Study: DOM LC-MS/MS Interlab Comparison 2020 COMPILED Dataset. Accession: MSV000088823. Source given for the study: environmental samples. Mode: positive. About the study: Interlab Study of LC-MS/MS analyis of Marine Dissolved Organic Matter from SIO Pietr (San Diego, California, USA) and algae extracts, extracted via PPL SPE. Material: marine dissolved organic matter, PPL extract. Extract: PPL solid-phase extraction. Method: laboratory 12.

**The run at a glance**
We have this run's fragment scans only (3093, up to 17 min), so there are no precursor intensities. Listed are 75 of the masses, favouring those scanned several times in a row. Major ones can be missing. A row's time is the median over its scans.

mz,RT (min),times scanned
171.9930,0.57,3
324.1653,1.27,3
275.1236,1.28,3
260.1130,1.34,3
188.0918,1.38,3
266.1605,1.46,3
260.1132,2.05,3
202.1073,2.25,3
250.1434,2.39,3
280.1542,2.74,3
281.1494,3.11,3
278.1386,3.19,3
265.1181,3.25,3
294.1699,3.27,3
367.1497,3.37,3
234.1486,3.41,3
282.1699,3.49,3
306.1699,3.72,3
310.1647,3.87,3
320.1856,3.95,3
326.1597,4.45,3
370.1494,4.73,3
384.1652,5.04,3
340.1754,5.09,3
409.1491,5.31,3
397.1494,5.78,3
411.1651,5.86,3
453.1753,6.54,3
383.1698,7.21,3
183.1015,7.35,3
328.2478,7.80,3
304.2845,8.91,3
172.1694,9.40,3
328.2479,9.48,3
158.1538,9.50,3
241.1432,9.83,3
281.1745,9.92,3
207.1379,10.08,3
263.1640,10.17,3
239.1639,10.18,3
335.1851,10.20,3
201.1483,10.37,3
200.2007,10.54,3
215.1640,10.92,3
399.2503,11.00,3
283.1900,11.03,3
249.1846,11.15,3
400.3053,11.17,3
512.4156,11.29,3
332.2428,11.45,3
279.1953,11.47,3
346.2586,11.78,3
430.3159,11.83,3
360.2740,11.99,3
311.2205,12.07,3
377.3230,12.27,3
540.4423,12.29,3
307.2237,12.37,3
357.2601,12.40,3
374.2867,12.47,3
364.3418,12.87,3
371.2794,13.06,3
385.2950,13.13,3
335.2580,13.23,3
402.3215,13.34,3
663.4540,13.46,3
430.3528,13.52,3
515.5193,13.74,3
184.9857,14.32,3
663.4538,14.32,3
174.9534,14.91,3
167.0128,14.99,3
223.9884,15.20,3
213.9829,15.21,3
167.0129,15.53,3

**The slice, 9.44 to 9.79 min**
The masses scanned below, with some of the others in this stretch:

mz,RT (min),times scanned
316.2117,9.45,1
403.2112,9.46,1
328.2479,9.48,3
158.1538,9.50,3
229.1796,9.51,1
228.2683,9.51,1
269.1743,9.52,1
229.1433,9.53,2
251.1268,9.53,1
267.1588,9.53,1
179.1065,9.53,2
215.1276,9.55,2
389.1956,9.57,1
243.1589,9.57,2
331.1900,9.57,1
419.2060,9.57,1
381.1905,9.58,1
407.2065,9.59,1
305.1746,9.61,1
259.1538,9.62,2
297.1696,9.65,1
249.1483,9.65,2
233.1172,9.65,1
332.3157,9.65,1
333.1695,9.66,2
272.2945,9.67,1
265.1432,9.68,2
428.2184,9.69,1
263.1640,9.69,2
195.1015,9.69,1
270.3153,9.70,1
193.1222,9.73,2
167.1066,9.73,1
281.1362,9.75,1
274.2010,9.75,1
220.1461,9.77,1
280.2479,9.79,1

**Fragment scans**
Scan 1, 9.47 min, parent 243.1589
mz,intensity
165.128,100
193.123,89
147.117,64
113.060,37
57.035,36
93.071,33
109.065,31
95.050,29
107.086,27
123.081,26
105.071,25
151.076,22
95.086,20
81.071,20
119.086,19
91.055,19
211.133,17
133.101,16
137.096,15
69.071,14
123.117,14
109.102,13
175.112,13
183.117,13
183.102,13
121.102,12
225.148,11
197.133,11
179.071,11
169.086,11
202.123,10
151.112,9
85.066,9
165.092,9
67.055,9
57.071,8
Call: Likely formula C13H22O4 ([M+H]+, ion C13H23O4+). Confidence 0.95.
Peaks: 57.035: C3H5O+; 57.071: C4H9+; 67.055: C5H7+; 69.071: C5H9+; 81.071: C6H9+; 85.066: C5H9O+; 91.055: C7H7+; 93.071: C7H9+; 95.050: C6H7O+; 95.086: C7H11+; 105.071: C8H9+; 107.086: C8H11+; 109.065: C7H9O+; 109.102: C8H13+; 113.060: C6H9O2+; 119.086: C9H11+; 123.117: C9H15+; 137.096: C9H13O+; 147.117: C11H15+; 151.112: C10H15O+ loss of C3H8O3; 165.092: C10H13O2+; 165.128: C11H17O+ loss of C2H6O3; 169.086: C9H13O3+ loss of C4H10O; 175.112: C12H15O+; 183.102: C10H15O3+ loss of C3H8O; 193.123: C12H17O2+

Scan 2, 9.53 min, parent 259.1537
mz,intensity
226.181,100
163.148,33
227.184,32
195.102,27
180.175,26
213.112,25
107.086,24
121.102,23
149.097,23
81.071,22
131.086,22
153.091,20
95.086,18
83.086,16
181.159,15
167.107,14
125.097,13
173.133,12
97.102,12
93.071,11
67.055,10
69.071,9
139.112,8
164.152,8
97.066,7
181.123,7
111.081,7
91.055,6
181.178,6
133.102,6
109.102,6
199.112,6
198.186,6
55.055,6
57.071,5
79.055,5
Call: Ion formula probably C13H23O5+. Confidence 0.52.
Peaks: 55.055: C4H7+; 57.071: C4H9+; 67.055: C5H7+; 69.071: C5H9+; 79.055: C6H7+; 81.071: C6H9+; 83.086: C6H11+; 91.055: C7H7+; 93.071: C7H9+; 95.086: C7H11+; 97.066: C6H9O+; 97.102: C7H13+; 107.086: C8H11+; 109.102: C8H13+; 111.081: C7H11O+; 125.097: C8H13O+; 131.086: C10H11+; 139.112: C9H15O+; 149.097: C10H13O+; 153.091: C9H13O2+; 163.148: C12H19+ loss of CH4O5; 167.107: C10H15O2+ loss of C3H8O3; 181.123: C11H17O2+ loss of C2H6O3; 181.159: C12H21O+ loss of CH2O4; 195.102: C11H15O3+

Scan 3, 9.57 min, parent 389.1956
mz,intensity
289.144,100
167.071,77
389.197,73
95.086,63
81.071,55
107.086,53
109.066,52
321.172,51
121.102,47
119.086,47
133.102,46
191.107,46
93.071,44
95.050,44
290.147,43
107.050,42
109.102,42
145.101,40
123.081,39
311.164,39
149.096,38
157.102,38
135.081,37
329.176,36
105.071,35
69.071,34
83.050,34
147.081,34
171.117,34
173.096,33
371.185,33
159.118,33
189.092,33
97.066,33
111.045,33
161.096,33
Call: Composition C22H29O6+; not identified further. Confidence 1.00.
Peaks: 69.071: C5H9+; 81.071: C6H9+; 83.050: C5H7O+; 93.071: C7H9+; 95.050: C6H7O+; 95.086: C7H11+; 97.066: C6H9O+; 105.071: C8H9+; 107.050: C7H7O+; 107.086: C8H11+; 109.066: C7H9O+; 109.102: C8H13+; 111.045: C6H7O2+; 119.086: C9H11+; 147.081: C10H11O+; 149.096: C10H13O+; 157.102: C12H13+; 159.118: C12H15+; 161.096: C11H13O+; 167.071: C9H11O3+; 171.117: C13H15+; 173.096: C12H13O+; 189.092: C12H13O2+; 191.107: C12H15O2+; 289.144: C17H21O4+; 321.172: C18H25O5+ loss of C4H4O; 329.176: C20H25O4+ loss of C2H4O2; 389.197: C22H29O6+ (precursor)

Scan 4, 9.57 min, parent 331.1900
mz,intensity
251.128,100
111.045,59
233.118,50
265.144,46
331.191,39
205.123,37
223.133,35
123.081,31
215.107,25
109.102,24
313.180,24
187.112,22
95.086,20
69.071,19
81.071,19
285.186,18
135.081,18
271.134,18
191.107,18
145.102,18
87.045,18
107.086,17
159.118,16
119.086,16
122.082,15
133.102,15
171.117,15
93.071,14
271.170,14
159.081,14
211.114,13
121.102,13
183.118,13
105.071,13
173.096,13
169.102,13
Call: Composition C20H27O4+; not identified further. Confidence 1.00.
Peaks: 69.071: C5H9+; 81.071: C6H9+; 87.045: C4H7O2+; 93.071: C7H9+; 95.086: C7H11+; 105.071: C8H9+; 107.086: C8H11+; 109.102: C8H13+; 111.045: C6H7O2+; 119.086: C9H11+; 159.081: C11H11O+; 159.118: C12H15+; 169.102: C13H13+; 171.117: C13H15+; 173.096: C12H13O+; 183.118: C14H15+; 187.112: C13H15O+; 191.107: C12H15O2+; 205.123: C13H17O2+; 211.114: C15H15O+; 215.107: C14H15O2+; 233.118: C14H17O3+ loss of C6H10O; 251.128: C14H19O4+ loss of C6H8; 265.144: C15H21O4+ loss of C5H6; 271.134: C17H19O3+ loss of C3H8O; 271.170: C18H23O2+ loss of C2H4O2; 285.186: C19H25O2+ loss of CH2O2; 313.180: C20H25O3+ loss of H2O; 331.191: C20H27O4+ (precursor)

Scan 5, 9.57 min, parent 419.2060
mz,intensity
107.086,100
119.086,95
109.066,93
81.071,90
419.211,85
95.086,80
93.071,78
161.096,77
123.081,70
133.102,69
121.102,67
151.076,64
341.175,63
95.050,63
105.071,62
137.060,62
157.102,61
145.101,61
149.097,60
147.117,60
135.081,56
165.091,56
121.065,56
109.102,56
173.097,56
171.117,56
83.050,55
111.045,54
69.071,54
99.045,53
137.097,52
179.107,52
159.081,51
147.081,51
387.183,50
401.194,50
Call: Composition C23H31O7+; not identified further. Confidence 1.00.
Peaks: 69.071: C5H9+; 81.071: C6H9+; 83.050: C5H7O+; 93.071: C7H9+; 95.050: C6H7O+; 95.086: C7H11+; 99.045: C5H7O2+; 105.071: C8H9+; 107.086: C8H11+; 109.066: C7H9O+; 109.102: C8H13+; 111.045: C6H7O2+; 119.086: C9H11+; 121.065: C8H9O+; 137.060: C8H9O2+; 137.097: C9H13O+; 147.081: C10H11O+; 147.117: C11H15+; 149.097: C10H13O+; 151.076: C9H11O2+; 157.102: C12H13+; 159.081: C11H11O+; 161.096: C11H13O+; 165.091: C10H13O2+; 171.117: C13H15+; 173.097: C12H13O+; 179.107: C11H15O2+; 341.175: C21H25O4+ loss of C2H6O3; 387.183: C22H27O6+ loss of CH4O; 419.211: C23H31O7+ (precursor)

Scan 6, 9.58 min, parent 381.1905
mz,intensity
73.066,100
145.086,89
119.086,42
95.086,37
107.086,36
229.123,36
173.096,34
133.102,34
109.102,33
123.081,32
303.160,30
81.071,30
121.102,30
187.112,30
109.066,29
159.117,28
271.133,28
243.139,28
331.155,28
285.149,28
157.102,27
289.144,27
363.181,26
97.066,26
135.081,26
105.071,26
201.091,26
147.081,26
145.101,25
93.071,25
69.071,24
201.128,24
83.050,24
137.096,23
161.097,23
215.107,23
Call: Likely formula C20H28O7 ([M+H]+, ion C20H29O7+). Confidence 0.91.
Peaks: 69.071: C5H9+; 73.066: C4H9O+; 81.071: C6H9+; 83.050: C5H7O+; 93.071: C7H9+; 95.086: C7H11+; 97.066: C6H9O+; 105.071: C8H9+; 107.086: C8H11+; 109.066: C7H9O+; 109.102: C8H13+; 119.086: C9H11+; 137.096: C9H13O+; 147.081: C10H11O+; 157.102: C12H13+; 159.117: C12H15+; 161.097: C11H13O+; 173.096: C12H13O+; 187.112: C13H15O+; 201.091: C13H13O2+; 201.128: C14H17O+; 215.107: C14H15O2+; 229.123: C15H17O2+; 243.139: C16H19O2+; 271.133: C17H19O3+; 285.149: C18H21O3+; 289.144: C17H21O4+ loss of C3H8O3; 303.160: C18H23O4+ loss of C2H6O3; 331.155: C19H23O5+; 363.181: C20H27O6+ loss of H2O

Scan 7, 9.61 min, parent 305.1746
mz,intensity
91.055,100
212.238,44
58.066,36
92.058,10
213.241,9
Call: Ion formula probably C18H25O4+. Confidence 0.61.
Peaks: 91.055: C7H7+

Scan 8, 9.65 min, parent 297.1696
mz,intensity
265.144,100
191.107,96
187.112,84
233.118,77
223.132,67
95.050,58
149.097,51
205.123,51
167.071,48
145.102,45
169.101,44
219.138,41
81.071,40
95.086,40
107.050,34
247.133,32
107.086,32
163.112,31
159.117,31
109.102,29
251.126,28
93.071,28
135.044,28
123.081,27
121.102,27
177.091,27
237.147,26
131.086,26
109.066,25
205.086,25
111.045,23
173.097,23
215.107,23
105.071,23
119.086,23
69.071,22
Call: Likely formula C16H24O5 ([M+H]+, ion C16H25O5+). Confidence 0.89.
Peaks: 69.071: C5H9+; 81.071: C6H9+; 93.071: C7H9+; 95.050: C6H7O+; 95.086: C7H11+; 105.071: C8H9+; 107.050: C7H7O+; 107.086: C8H11+; 109.066: C7H9O+; 109.102: C8H13+; 111.045: C6H7O2+; 119.086: C9H11+; 131.086: C10H11+; 135.044: C8H7O2+; 149.097: C10H13O+; 159.117: C12H15+; 163.112: C11H15O+; 167.071: C9H11O3+; 169.101: C13H13+; 177.091: C11H13O2+; 187.112: C13H15O+; 191.107: C12H15O2+; 205.123: C13H17O2+ loss of C3H8O3; 215.107: C14H15O2+; 219.138: C14H19O2+ loss of C2H6O3; 233.118: C14H17O3+; 247.133: C15H19O3+; 265.144: C15H21O4+ loss of CH4O

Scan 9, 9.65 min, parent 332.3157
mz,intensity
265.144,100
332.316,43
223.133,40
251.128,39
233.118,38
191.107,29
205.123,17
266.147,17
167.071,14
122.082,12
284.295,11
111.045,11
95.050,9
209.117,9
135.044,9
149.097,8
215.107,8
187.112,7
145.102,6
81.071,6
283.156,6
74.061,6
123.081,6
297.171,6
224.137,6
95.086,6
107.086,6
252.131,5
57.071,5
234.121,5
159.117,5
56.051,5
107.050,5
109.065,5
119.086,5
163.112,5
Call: Ion formula probably C19H42NO3+. The call may need more than this one scan. Much of the strong signal is not assigned to this ion.

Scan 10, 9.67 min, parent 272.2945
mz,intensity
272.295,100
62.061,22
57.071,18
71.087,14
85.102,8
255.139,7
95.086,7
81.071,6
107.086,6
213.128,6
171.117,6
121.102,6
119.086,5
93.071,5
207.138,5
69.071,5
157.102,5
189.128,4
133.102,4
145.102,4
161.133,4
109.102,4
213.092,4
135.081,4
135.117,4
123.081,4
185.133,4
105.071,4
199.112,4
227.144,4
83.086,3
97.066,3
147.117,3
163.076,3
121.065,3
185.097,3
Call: Ion formula probably C17H38NO+.

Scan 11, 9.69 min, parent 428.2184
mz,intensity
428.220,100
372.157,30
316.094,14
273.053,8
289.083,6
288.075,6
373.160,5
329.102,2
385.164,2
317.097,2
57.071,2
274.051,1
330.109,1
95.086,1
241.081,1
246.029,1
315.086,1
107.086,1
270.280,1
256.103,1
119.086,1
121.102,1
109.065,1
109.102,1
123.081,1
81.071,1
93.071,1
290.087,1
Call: Precursor loses C4H8 to 372.157. Candidate ion formulas, none certain: C23H30N3O5+ 0.14. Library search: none.

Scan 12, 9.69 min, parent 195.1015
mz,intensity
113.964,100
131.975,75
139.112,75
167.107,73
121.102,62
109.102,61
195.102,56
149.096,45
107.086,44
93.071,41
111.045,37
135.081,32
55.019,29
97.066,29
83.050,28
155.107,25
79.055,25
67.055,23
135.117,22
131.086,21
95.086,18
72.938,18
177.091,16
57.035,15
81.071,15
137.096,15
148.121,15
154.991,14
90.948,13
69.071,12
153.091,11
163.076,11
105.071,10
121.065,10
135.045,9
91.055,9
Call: Composition C11H15O3+; not identified further. Confidence 0.99.
Peaks: 55.019: C3H3O+; 57.035: C3H5O+; 67.055: C5H7+; 69.071: C5H9+; 79.055: C6H7+; 81.071: C6H9+; 83.050: C5H7O+; 91.055: C7H7+; 93.071: C7H9+; 95.086: C7H11+; 97.066: C6H9O+ loss of C5H6O2; 105.071: C8H9+ loss of C3H6O3; 107.086: C8H11+ loss of C3H4O3; 109.102: C8H13+ loss of C3H2O3; 111.045: C6H7O2+ loss of C5H8O; 121.065: C8H9O+ loss of C3H6O2; 131.086: C10H11+ loss of CH2O2 + H2O; 135.045: C8H7O2+ loss of C3H8O; 137.096: C9H13O+ loss of C2H2O2; 139.112: C9H15O+ loss of C2O2; 149.096: C10H13O+ loss of CH2O2; 153.091: C9H13O2+ loss of C2H2O; 163.076: C10H11O2+ loss of CH4O; 167.107: C10H15O2+ loss of CO; 177.091: C11H13O2+ loss of H2O; 195.102: C11H15O3+ (precursor)

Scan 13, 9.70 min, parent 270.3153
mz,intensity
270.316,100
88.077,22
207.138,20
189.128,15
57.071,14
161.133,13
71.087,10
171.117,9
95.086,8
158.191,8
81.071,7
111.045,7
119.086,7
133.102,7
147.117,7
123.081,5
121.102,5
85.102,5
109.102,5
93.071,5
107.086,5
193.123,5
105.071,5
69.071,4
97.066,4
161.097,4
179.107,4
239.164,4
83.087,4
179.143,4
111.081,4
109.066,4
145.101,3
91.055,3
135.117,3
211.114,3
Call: Ion formula probably C18H40N+.

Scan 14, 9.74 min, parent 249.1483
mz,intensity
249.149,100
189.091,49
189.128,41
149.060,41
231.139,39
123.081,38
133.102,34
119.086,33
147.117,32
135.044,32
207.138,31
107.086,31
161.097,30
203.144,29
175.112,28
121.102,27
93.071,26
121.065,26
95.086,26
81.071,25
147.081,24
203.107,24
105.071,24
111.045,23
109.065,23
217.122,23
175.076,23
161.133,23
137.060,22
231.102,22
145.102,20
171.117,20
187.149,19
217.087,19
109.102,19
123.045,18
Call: Composition C15H21O3+; not identified further. Confidence 1.00.
Peaks: 81.071: C6H9+; 93.071: C7H9+; 95.086: C7H11+; 105.071: C8H9+; 107.086: C8H11+; 109.065: C7H9O+; 109.102: C8H13+; 111.045: C6H7O2+; 119.086: C9H11+; 121.065: C8H9O+; 123.045: C7H7O2+; 135.044: C8H7O2+; 137.060: C8H9O2+; 147.081: C10H11O+; 147.117: C11H15+; 149.060: C9H9O2+; 161.097: C11H13O+ loss of C4H8O2; 161.133: C12H17+ loss of C3H4O3; 171.117: C13H15+ loss of C2H6O3; 175.076: C11H11O2+ loss of C4H10O; 175.112: C12H15O+ loss of C3H6O2; 187.149: C14H19+ loss of CH2O3; 189.091: C12H13O2+ loss of C3H8O; 189.128: C13H17O+ loss of C2H4O2; 203.107: C13H15O2+ loss of C2H6O; 203.144: C14H19O+ loss of CH2O2; 207.138: C13H19O2+ loss of C2H2O; 217.122: C14H17O2+ loss of CH4O; 231.139: C15H19O2+ loss of H2O; 249.149: C15H21O3+ (precursor)

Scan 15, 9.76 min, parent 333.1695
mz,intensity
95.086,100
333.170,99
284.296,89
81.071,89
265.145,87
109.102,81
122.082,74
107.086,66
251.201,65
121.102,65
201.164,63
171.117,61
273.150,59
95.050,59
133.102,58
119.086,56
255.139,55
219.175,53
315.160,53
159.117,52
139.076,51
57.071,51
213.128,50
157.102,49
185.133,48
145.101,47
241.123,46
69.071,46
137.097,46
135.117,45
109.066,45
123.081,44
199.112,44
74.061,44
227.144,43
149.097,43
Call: Likely formula C19H24O5 ([M+H]+, ion C19H25O5+). Confidence 0.93.
Peaks: 57.071: C4H9+; 69.071: C5H9+; 81.071: C6H9+; 95.050: C6H7O+; 95.086: C7H11+; 107.086: C8H11+; 109.066: C7H9O+; 109.102: C8H13+; 119.086: C9H11+; 135.117: C10H15+; 137.097: C9H13O+; 139.076: C8H11O2+; 149.097: C10H13O+; 157.102: C12H13+; 159.117: C12H15+; 171.117: C13H15+; 185.133: C14H17+; 199.112: C14H15O+; 201.164: C15H21+; 213.128: C15H17O+; 219.175: C15H23O+; 227.144: C16H19O+; 241.123: C16H17O2+ loss of C3H8O3; 255.139: C17H19O2+ loss of C2H6O3; 265.145: C15H21O4+ loss of C4H4O; 273.150: C17H21O3+ loss of C2H4O2; 315.160: C19H23O4+ loss of H2O; 333.170: C19H25O5+ (precursor)

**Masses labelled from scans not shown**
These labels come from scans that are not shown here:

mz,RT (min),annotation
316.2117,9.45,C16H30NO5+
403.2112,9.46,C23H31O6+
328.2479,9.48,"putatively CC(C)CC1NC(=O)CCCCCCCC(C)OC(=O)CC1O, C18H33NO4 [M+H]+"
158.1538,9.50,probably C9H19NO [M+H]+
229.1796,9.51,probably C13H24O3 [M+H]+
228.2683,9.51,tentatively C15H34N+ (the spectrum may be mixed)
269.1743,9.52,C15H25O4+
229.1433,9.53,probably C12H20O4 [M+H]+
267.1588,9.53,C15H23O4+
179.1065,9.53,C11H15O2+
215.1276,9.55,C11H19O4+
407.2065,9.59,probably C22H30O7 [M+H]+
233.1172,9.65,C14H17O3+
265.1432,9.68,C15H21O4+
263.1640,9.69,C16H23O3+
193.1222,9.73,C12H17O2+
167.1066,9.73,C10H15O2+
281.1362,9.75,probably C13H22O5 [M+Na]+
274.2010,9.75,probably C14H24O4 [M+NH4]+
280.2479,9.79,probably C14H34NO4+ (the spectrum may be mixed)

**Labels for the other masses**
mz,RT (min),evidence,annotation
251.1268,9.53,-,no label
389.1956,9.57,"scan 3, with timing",probably [M+H-H2O]+ of the molecule that gives 407.2065 (C22H30O7)
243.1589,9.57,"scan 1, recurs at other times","probably C13H22O4 [M+H]+ (perhaps background, or a peak's tail)"
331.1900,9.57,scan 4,C20H27O4+
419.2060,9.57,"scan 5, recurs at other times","C23H31O7+ (perhaps background, or a peak's tail)"
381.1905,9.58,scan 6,probably C20H28O7 [M+H]+
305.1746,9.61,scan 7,tentatively C18H25O4+
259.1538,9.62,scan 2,tentatively C13H23O5+
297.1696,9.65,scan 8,probably C16H24O5 [M+H]+
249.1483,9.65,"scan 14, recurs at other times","C15H21O3+ (perhaps background, or a peak's tail)"
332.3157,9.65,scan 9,tentatively C19H42NO3+ (the spectrum may be mixed)
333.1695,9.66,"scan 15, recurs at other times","probably C19H24O5 [M+H]+ (perhaps background, or a peak's tail)"
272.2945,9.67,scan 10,tentatively C17H38NO+
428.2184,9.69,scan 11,no label
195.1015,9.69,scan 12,C11H15O3+
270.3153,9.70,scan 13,tentatively C18H40N+
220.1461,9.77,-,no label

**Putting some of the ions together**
- At 9.59 min, 2 masses probably come from one molecule, C22H30O7: 407.2065 [M+H]+ and 389.1956 [M+H-H2O]+.